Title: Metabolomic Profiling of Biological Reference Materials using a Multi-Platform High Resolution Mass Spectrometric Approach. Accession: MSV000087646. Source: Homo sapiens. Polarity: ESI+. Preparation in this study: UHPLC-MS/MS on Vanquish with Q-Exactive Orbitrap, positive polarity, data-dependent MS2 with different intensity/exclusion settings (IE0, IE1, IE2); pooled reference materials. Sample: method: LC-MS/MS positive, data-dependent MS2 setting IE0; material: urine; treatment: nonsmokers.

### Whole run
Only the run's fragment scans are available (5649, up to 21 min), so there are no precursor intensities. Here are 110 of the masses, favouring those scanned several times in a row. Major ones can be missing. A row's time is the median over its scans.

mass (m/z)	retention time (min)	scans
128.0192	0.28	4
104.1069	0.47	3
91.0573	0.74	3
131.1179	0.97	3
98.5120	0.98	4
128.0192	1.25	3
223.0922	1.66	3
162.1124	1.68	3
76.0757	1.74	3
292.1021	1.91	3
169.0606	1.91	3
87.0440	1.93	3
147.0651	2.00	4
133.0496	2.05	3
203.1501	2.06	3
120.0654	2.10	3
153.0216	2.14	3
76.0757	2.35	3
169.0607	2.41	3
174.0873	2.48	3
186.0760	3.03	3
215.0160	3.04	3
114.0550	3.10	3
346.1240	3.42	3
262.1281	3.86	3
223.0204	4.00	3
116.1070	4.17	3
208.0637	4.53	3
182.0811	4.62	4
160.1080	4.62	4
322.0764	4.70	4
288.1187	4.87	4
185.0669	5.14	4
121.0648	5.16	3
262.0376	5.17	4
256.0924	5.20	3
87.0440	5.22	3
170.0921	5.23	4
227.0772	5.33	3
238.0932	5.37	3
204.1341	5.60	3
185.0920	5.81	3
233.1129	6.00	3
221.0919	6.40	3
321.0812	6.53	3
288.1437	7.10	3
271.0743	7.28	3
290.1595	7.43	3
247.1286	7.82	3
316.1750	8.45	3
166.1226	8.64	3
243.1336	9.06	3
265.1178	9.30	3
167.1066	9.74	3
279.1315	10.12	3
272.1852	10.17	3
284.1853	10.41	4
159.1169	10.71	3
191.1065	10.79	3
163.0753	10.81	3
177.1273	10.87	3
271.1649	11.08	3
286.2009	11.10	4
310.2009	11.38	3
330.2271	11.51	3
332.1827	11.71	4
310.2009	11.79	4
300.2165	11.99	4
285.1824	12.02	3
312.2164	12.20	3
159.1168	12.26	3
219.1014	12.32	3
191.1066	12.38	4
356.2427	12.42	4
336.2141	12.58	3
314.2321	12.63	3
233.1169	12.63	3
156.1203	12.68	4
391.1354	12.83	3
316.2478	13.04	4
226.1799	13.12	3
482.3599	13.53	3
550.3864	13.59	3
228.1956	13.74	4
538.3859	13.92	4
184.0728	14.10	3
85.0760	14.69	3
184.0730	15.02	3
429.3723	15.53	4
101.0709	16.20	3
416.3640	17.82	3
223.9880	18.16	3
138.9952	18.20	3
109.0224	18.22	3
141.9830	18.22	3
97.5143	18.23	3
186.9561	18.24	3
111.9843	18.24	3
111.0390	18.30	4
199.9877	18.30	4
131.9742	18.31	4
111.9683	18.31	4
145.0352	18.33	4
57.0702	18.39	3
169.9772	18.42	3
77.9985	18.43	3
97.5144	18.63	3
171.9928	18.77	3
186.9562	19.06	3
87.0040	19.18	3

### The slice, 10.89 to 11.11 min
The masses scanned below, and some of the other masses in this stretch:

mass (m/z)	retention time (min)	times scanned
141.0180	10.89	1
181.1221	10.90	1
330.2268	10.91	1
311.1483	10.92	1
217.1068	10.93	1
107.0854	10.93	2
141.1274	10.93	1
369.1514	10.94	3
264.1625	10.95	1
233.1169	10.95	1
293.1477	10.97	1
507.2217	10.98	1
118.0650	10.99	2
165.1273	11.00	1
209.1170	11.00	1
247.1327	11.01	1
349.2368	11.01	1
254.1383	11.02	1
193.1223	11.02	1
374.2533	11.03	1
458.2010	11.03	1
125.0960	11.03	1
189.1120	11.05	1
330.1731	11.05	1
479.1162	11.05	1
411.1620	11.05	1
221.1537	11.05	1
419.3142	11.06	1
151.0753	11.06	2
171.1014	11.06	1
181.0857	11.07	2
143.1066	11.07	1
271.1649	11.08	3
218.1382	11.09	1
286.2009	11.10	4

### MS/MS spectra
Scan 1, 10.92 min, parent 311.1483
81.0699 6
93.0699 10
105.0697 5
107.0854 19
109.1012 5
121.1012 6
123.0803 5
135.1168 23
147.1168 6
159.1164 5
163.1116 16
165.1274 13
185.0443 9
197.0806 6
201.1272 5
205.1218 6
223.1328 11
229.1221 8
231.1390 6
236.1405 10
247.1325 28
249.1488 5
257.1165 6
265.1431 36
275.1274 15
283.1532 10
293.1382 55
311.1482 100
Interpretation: Composition C16H23O6+; not identified further. Confidence 1.00.
Fragment ions: m/z 81.0699 C6H9+; m/z 93.0699 C7H9+; m/z 105.0697 C8H9+; m/z 107.0854 C8H11+; m/z 109.1012 C8H13+; m/z 121.1012 C9H13+; m/z 123.0803 C8H11O+; m/z 135.1168 C10H15+; m/z 147.1168 C11H15+; m/z 159.1164 C12H15+; m/z 163.1116 C11H15O+; m/z 165.1274 C11H17O+; m/z 185.0443 C8H9O5+; m/z 197.0806 C10H13O4+; m/z 201.1272 C14H17O+; m/z 205.1218 C13H17O2+; m/z 223.1328 C13H19O3+ loss of C3H4O3; m/z 229.1221 C15H17O2+; m/z 236.1405 C14H20O3+•; m/z 247.1325 C15H19O3+ loss of CH2O2 + H2O; m/z 249.1488 C15H21O3+ loss of CH2O3; m/z 257.1165 C16H17O3+ loss of 3 H2O; m/z 265.1431 C15H21O4+ loss of CH2O2; m/z 275.1274 C16H19O4+ loss of 2 H2O; m/z 283.1532 C15H23O5+ loss of CO; m/z 293.1382 C16H21O5+ loss of H2O; m/z 311.1482 C16H23O6+ precursor
Possible structures for C16H22O6 [M+H]+ (probability): CC1=C(C(=O)O)OC2OC3(C)CCC4C(C)CCC1C24OO3 0.18; CC1CCC2C(C3CO3)C(=O)OC3OC4(C)CCC1C32OO4 0.09; other 0.73

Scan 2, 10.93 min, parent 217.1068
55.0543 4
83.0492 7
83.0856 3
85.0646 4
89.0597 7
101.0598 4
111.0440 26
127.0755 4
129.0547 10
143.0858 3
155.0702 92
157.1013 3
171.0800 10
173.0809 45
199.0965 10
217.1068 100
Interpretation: [M+H]+ of C10H16O5; a weak lead is Lactone G (AA-DEG), O=C1CCCCC(=O)OCCOCCO1 or something close to it. Confidence 0.61.
Fragment ions: m/z 55.0543 C4H7+; m/z 83.0492 C5H7O+; m/z 85.0646 C5H9O+; m/z 89.0597 C4H9O2+; m/z 101.0598 C5H9O2+; m/z 111.0440 C6H7O2+; m/z 129.0547 C6H9O3+ loss of C4H8O2; m/z 155.0702 C8H11O3+ loss of C2H6O2; m/z 173.0809 C8H13O4+ loss of C2H4O; m/z 199.0965 C10H15O4+ loss of H2O; m/z 217.1068 C10H17O5+ precursor
Possible structures for C10H16O5 [M+H]+ (probability): Lactone G (AA-DEG), O=C1CCCCC(=O)OCCOCCO1 0.35; other 0.65

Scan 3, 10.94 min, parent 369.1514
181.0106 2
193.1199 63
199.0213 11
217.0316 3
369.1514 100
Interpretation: Likely formula C16H26O8 ([M+Na]+, ion C16H26NaO8+). Confidence 0.95.
Fragment ions: m/z 193.1199 C10H18NaO2+; m/z 199.0213 C6H8NaO6+; m/z 217.0316 C6H10NaO7+; m/z 369.1514 C16H26NaO8+ precursor

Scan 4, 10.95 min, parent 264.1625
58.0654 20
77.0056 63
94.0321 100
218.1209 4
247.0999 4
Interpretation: Formula only (level 4): C12H25NO3S, [M+H]+.
Fragment ions: m/z 58.0654 C3H8N+; m/z 77.0056 C2H5OS+; m/z 94.0321 C2H8NOS+; m/z 218.1209 C10H20NO2S+ loss of C2H6O

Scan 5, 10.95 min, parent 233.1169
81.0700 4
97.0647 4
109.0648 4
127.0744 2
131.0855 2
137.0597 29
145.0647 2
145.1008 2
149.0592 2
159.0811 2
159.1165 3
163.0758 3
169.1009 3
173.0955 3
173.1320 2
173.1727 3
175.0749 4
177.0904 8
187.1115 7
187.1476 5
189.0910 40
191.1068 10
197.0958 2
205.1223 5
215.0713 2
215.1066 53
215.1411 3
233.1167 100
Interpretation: Composition C14H17O3+; not identified further. Confidence 1.00.
Fragment ions: m/z 81.0700 C6H9+; m/z 97.0647 C6H9O+; m/z 109.0648 C7H9O+; m/z 127.0744 C7H11O2+; m/z 137.0597 C8H9O2+ loss of C6H8O; m/z 159.0811 C11H11O+ loss of C3H6O2; m/z 159.1165 C12H15+ loss of C2H2O3; m/z 163.0758 C10H11O2+ loss of C4H6O; m/z 169.1009 C13H13+ loss of CH2O2 + H2O; m/z 173.0955 C12H13O+ loss of C2H4O2; m/z 175.0749 C11H11O2+ loss of C3H6O; m/z 177.0904 C11H13O2+ loss of C3H4O; m/z 187.1115 C13H15O+ loss of CH2O2; m/z 189.0910 C12H13O2+ loss of C2H4O; m/z 191.1068 C12H15O2+ loss of C2H2O; m/z 197.0958 C14H13O+ loss of 2 H2O; m/z 205.1223 C13H17O2+ loss of CO; m/z 215.1066 C14H15O2+ loss of H2O; m/z 233.1167 C14H17O3+ precursor

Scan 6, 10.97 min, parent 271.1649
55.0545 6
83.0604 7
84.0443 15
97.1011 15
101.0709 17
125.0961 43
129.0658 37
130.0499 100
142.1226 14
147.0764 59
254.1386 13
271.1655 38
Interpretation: FA 8:1 amide of glutamine, C13H22N2O4, [M+H]+ (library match). The chain is known only by its carbons and double bonds.
Fragment ions: m/z 55.0545 C4H7+; m/z 83.0604 C4H7N2+; m/z 84.0443 C4H6NO+; m/z 97.1011 C7H13+; m/z 101.0709 C4H9N2O+; m/z 125.0961 C8H13O+; m/z 129.0658 C5H9N2O2+; m/z 130.0499 C5H8NO3+; m/z 142.1226 C8H16NO+; m/z 147.0764 C5H11N2O3+; m/z 254.1386 C13H20NO4+ loss of NH3; m/z 271.1655 C13H23N2O4+ precursor

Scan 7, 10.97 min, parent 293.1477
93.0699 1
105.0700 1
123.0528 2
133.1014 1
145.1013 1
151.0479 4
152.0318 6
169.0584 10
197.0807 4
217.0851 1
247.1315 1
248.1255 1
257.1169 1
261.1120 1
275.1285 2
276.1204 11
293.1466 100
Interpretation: A weak lead: FA 8:1 amide of glutamine, C13H22N2O4, [M+Na]+. Confidence 0.58.
Fragment ions: m/z 93.0699 C7H9+; m/z 105.0700 C8H9+; m/z 123.0528 C4H8N2NaO+; m/z 133.1014 C10H13+; m/z 145.1013 C11H13+; m/z 151.0479 C5H8N2NaO2+; m/z 152.0318 C5H7NNaO3+; m/z 169.0584 C5H10N2NaO3+; m/z 197.0807 C10H13O4+ loss of C3H9N2Na; m/z 248.1255 C12H19NNaO3+ loss of CH3NO; m/z 276.1204 C13H19NNaO4+ loss of NH3; m/z 293.1466 C13H22N2NaO4+ precursor

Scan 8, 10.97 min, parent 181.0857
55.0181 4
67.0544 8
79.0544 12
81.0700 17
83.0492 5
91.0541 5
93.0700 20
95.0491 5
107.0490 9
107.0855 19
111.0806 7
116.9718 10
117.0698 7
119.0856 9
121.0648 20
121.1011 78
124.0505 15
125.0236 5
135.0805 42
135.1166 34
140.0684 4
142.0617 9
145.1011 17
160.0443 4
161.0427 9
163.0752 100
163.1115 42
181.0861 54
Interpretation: Composition C10H13O3+; not identified further. Confidence 1.00.
Fragment ions: m/z 55.0181 C3H3O+; m/z 67.0544 C5H7+; m/z 79.0544 C6H7+; m/z 81.0700 C6H9+; m/z 83.0492 C5H7O+ loss of C5H6O2; m/z 91.0541 C7H7+ loss of C3H6O3; m/z 93.0700 C7H9+ loss of C3H4O3; m/z 95.0491 C6H7O+ loss of C4H6O2; m/z 107.0490 C7H7O+ loss of C3H6O2; m/z 107.0855 C8H11+ loss of C2H2O3; m/z 111.0806 C7H11O+ loss of C3H2O2; m/z 117.0698 C9H9+ loss of CH2O2 + H2O; m/z 119.0856 C9H11+ loss of CH2O3; m/z 121.0648 C8H9O+ loss of C2H4O2; m/z 125.0236 C6H5O3+ loss of C4H8; m/z 135.0805 C9H11O+ loss of CH2O2; m/z 163.0752 C10H11O2+ loss of H2O; m/z 181.0861 C10H13O3+ precursor

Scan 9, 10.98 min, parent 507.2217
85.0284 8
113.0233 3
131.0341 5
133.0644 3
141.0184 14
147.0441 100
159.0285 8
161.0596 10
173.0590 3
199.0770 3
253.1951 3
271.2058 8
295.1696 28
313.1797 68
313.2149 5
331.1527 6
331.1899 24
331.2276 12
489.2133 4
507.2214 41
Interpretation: Composition C26H35O10+; not identified further. Confidence 0.91.
Fragment ions: m/z 85.0284 C4H5O2+; m/z 131.0341 C5H7O4+; m/z 141.0184 C6H5O4+; m/z 147.0441 C9H7O2+; m/z 159.0285 C6H7O5+; m/z 161.0596 C10H9O2+; m/z 271.2058 C19H27O+; m/z 295.1696 C20H23O2+; m/z 313.1797 C20H25O3+; m/z 331.1527 C19H23O5+; m/z 331.1899 C20H27O4+; m/z 331.2276 C21H31O3+; m/z 489.2133 C26H33O9+ loss of H2O; m/z 507.2214 C26H35O10+ precursor

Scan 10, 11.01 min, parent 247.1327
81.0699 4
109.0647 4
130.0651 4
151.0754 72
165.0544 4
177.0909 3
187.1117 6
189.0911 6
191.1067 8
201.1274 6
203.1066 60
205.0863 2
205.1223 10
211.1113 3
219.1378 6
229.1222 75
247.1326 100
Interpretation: Composition C15H19O3+; not identified further. Confidence 1.00.
Fragment ions: m/z 81.0699 C6H9+; m/z 109.0647 C7H9O+; m/z 151.0754 C9H11O2+ loss of C6H8O; m/z 165.0544 C9H9O3+ loss of C6H10; m/z 187.1117 C13H15O+ loss of C2H4O2; m/z 189.0911 C12H13O2+ loss of C3H6O; m/z 191.1067 C12H15O2+ loss of C3H4O; m/z 201.1274 C14H17O+ loss of CH2O2; m/z 203.1066 C13H15O2+ loss of C2H4O; m/z 205.1223 C13H17O2+ loss of C2H2O; m/z 219.1378 C14H19O2+ loss of CO; m/z 229.1222 C15H17O2+ loss of H2O; m/z 247.1326 C15H19O3+ precursor

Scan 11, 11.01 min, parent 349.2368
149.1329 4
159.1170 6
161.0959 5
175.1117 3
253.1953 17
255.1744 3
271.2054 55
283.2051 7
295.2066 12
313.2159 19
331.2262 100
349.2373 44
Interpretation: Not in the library, but it fragments like hydroxyprogesterone (CC(=O)C1(O)CCC2C3CCC4=CC(=O)CCC4(C)C3CCC21C) offset by +18.0106 = +H2O. Ion formula C21H33O4+. The link is tentative.
Fragment ions: m/z 159.1170 C12H15+; m/z 175.1117 C12H15O+; m/z 253.1953 C19H25+; m/z 255.1744 C18H23O+; m/z 271.2054 C19H27O+ loss of C2H6O3; m/z 295.2066 C21H27O+ loss of 3 H2O; m/z 313.2159 C21H29O2+ loss of 2 H2O; m/z 331.2262 C21H31O3+ loss of H2O; m/z 349.2373 C21H33O4+ precursor

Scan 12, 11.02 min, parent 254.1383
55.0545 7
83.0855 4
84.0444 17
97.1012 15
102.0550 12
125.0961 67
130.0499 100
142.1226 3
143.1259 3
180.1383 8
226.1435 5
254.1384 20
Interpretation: Elutes with scan 6, and together they fit one molecule, C13H22N2O4, as [M+H]+ there and [M+H-NH3]+ here. That would make the ion C13H20NO4+.
Fragment ions: m/z 55.0545 C4H7+; m/z 84.0444 C4H6NO+; m/z 97.1012 C7H13+; m/z 102.0550 C4H8NO2+; m/z 125.0961 C8H13O+; m/z 130.0499 C5H8NO3+; m/z 180.1383 C11H18NO+ loss of C2H2O3; m/z 226.1435 C12H20NO3+ loss of CO; m/z 254.1384 C13H20NO4+ precursor

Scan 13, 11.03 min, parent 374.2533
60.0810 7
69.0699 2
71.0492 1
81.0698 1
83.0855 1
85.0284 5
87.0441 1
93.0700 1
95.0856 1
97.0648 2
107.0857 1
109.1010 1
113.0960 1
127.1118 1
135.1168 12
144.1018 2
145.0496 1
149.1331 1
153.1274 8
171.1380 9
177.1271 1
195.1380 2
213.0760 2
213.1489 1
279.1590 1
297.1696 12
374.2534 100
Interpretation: Level 3: CAR 12:1;O2 | C19H35NO6 | [M+H]+.
Fragment ions: m/z 60.0810 C3H10N+; m/z 69.0699 C5H9+; m/z 71.0492 C4H7O+; m/z 81.0698 C6H9+; m/z 83.0855 C6H11+; m/z 85.0284 C4H5O2+; m/z 87.0441 C4H7O2+; m/z 93.0700 C7H9+; m/z 95.0856 C7H11+; m/z 97.0648 C6H9O+; m/z 107.0857 C8H11+; m/z 109.1010 C8H13+; m/z 113.0960 C7H13O+; m/z 127.1118 C8H15O+; m/z 135.1168 C10H15+; m/z 144.1018 C7H14NO2+; m/z 145.0496 C6H9O4+; m/z 149.1331 C11H17+; m/z 153.1274 C10H17O+; m/z 171.1380 C10H19O2+; m/z 177.1271 C12H17O+; m/z 195.1380 C12H19O2+; m/z 213.1489 C12H21O3+; m/z 279.1590 C16H23O4+; m/z 297.1696 C16H25O5+; m/z 374.2534 C19H36NO6+ precursor

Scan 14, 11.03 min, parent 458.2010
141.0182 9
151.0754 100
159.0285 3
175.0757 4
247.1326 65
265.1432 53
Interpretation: Likely formula C21H28O10 ([M+NH4]+, ion C21H32NO10+). Confidence 0.99.
Fragment ions: m/z 141.0182 C6H5O4+; m/z 151.0754 C9H11O2+; m/z 175.0757 C11H11O2+; m/z 247.1326 C15H19O3+; m/z 265.1432 C15H21O4+
Possible structures for C21H28O10 [M+NH4]+ (probability): gamma-CEHC glucuronide, Cc1c(OC2OC(C(=O)O)C(O)C(O)C2O)cc2c(c1C)OC(C)(CCC(=O)O)CC2 0.45; other 0.55

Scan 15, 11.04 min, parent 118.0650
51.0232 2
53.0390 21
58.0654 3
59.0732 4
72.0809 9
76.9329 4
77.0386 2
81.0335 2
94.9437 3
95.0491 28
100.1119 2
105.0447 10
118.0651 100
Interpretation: Composition C8H8N+; not identified further.

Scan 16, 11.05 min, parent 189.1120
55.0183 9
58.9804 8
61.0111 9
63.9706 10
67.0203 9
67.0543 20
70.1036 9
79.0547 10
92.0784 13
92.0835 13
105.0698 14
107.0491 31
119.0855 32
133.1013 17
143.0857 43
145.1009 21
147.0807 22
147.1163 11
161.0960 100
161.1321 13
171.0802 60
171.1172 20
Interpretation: Best ion formula, uncertain: C9H17O4+. This scan alone may not settle the call.

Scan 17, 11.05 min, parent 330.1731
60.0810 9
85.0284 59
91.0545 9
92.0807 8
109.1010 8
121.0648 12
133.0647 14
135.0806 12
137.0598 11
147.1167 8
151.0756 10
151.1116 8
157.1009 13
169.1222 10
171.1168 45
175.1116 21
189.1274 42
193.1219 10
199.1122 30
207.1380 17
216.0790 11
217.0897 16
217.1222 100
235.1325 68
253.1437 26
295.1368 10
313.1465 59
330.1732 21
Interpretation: Best ion formula, uncertain: C16H28NO4S+. Confidence 0.78.
Fragment ions: m/z 60.0810 C3H10N+; m/z 85.0284 C4H5O2+; m/z 91.0545 C7H7+; m/z 109.1010 C8H13+; m/z 121.0648 C8H9O+; m/z 133.0647 C9H9O+; m/z 135.0806 C9H11O+; m/z 137.0598 C8H9O2+; m/z 147.1167 C11H15+; m/z 151.0756 C9H11O2+; m/z 151.1116 C10H15O+; m/z 157.1009 C12H13+; m/z 169.1222 C10H17O2+; m/z 171.1168 C13H15+; m/z 175.1116 C12H15O+; m/z 189.1274 C13H17O+; m/z 193.1219 C12H17O2+; m/z 199.1122 C14H15O+; m/z 207.1380 C13H19O2+; m/z 217.0897 C10H17O3S+; m/z 217.1222 C14H17O2+; m/z 235.1325 C14H19O3+; m/z 253.1437 C14H21O4+ loss of C2H7NS; m/z 295.1368 C16H23O3S+ loss of H2O + NH3; m/z 313.1465 C16H25O4S+ loss of NH3; m/z 330.1732 C16H28NO4S+ precursor

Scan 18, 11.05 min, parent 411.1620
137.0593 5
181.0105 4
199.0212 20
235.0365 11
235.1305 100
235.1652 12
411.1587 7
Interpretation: Likely formula C18H28O9 ([M+Na]+, ion C18H28NaO9+). Confidence 0.98.
Fragment ions: m/z 137.0593 C8H9O2+; m/z 181.0105 C6H6NaO5+; m/z 199.0212 C6H8NaO6+; m/z 235.1305 C12H20NaO3+; m/z 411.1587 C18H28NaO9+ precursor

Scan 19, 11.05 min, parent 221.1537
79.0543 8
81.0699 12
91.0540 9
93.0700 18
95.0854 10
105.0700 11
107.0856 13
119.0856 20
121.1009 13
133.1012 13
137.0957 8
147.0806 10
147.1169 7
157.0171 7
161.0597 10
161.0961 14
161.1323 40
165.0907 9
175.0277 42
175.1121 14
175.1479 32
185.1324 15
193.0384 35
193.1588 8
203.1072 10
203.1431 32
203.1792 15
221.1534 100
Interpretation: Composition C14H21O2+; not identified further. Confidence 0.99.
Fragment ions: m/z 79.0543 C6H7+; m/z 81.0699 C6H9+; m/z 91.0540 C7H7+; m/z 93.0700 C7H9+; m/z 95.0854 C7H11+; m/z 105.0700 C8H9+; m/z 107.0856 C8H11+; m/z 119.0856 C9H11+; m/z 121.1009 C9H13+; m/z 133.1012 C10H13+ loss of C4H8O2; m/z 137.0957 C9H13O+ loss of C5H8O; m/z 147.0806 C10H11O+ loss of C4H10O; m/z 147.1169 C11H15+ loss of C3H6O2; m/z 161.0961 C11H13O+ loss of C3H8O; m/z 161.1323 C12H17+ loss of C2H4O2; m/z 165.0907 C10H13O2+ loss of C4H8; m/z 175.1121 C12H15O+ loss of C2H6O; m/z 175.1479 C13H19+ loss of CH2O2; m/z 185.1324 C14H17+ loss of 2 H2O; m/z 193.1588 C13H21O+ loss of CO; m/z 203.1431 C14H19O+ loss of H2O; m/z 221.1534 C14H21O2+ precursor

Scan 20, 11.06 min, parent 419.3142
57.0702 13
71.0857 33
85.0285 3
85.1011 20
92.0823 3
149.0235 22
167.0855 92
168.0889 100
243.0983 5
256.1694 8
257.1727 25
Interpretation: Likely formula C26H42O4 ([M+H]+, ion C26H43O4+). This scan alone may not settle the call. Confidence 0.72.
Fragment ions: m/z 57.0702 C4H9+; m/z 71.0857 C5H11+; m/z 85.1011 C6H13+; m/z 149.0235 C8H5O3+; m/z 167.0855 C13H11+

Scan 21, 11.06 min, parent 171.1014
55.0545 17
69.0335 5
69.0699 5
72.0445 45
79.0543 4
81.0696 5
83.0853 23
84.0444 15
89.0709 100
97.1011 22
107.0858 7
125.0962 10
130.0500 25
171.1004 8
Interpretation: Composition C9H15O3+; not identified further.

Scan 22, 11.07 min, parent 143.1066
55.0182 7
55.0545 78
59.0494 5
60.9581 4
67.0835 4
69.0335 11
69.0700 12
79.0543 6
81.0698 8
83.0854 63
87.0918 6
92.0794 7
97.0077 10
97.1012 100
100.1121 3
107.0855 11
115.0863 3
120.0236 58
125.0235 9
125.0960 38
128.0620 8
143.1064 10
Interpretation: [M+H]+ of C8H14O2; a weak lead is gamma-Octanolactone, CCCCC1CCC(=O)O1 or something close to it. Confidence 0.66.
Fragment ions: m/z 55.0182 C3H3O+ loss of C5H12O; m/z 55.0545 C4H7+ loss of C4H8O2; m/z 59.0494 C3H7O+ loss of C5H8O; m/z 69.0335 C4H5O+ loss of C4H10O; m/z 69.0700 C5H9+ loss of C3H6O2; m/z 79.0543 C6H7+; m/z 81.0698 C6H9+ loss of C2H6O2; m/z 83.0854 C6H11+ loss of C2H4O2; m/z 97.1012 C7H13+ loss of CH2O2; m/z 107.0855 C8H11+ loss of 2 H2O; m/z 125.0960 C8H13O+ loss of H2O; m/z 143.1064 C8H15O2+ precursor
Possible structures for C8H14O2 [M+H]+ (probability): gamma-Octanolactone, CCCCC1CCC(=O)O1 0.49; CCCC1CCCC(=O)O1 0.17; other 0.34

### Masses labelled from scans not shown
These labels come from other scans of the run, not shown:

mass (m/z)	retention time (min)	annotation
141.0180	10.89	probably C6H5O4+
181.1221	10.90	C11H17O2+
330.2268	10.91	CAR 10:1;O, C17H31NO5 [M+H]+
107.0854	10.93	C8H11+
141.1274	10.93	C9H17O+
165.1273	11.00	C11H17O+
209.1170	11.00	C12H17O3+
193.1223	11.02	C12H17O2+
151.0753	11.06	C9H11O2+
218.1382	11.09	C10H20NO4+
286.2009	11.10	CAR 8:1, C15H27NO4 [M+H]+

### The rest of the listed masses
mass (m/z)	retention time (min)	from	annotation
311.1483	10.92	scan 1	C16H23O6+
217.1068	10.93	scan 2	tentatively Lactone G (AA-DEG) or an isomer, C10H16O5 [M+H]+, usually a lab contaminant
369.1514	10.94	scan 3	probably C16H26O8 [M+Na]+
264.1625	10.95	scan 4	probably C12H25NO3S [M+H]+
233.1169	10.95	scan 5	C14H17O3+
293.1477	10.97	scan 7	tentatively FA 8:1 amide of glutamine, C13H22N2O4 [M+Na]+
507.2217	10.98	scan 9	C26H35O10+
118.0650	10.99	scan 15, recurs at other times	probably C8H8N+ (perhaps background, or a peak's tail)
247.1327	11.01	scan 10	C15H19O3+
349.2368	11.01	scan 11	C21H33O4+
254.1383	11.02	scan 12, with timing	probably [M+H-NH3]+ of the molecule that gives 271.1649 (putatively FA 8:1 amide of glutamine)
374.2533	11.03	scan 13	CAR 12:1;O2, C19H35NO6 [M+H]+
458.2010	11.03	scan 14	probably C21H28O10 [M+NH4]+
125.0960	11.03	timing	probably [M+H-H2O]+ of the molecule that gives 143.1066 (tentatively gamma-Octanolactone or an isomer)
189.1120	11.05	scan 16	tentatively C9H17O4+
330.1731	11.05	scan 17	tentatively C16H28NO4S+
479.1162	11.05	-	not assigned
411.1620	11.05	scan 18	probably C18H28O9 [M+Na]+
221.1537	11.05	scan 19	C14H21O2+
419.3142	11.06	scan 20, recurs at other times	probably C26H42O4 [M+H]+ (perhaps background, or a peak's tail)
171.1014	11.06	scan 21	probably C9H15O3+
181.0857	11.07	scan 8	C10H13O3+
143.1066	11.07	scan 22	tentatively gamma-Octanolactone or an isomer, C8H14O2 [M+H]+
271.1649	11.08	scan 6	putatively FA 8:1 amide of glutamine, C13H22N2O4 [M+H]+

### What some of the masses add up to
- At 11.07 min, 2 masses probably come from one molecule, tentatively gamma-Octanolactone or an isomer (C8H14O2): 143.1066 [M+H]+ and 125.0960 [M+H-H2O]+.
- At 11.08 min, 2 masses probably come from one molecule, putatively FA 8:1 amide of glutamine (C13H22N2O4): 271.1649 [M+H]+ and 254.1383 [M+H-NH3]+.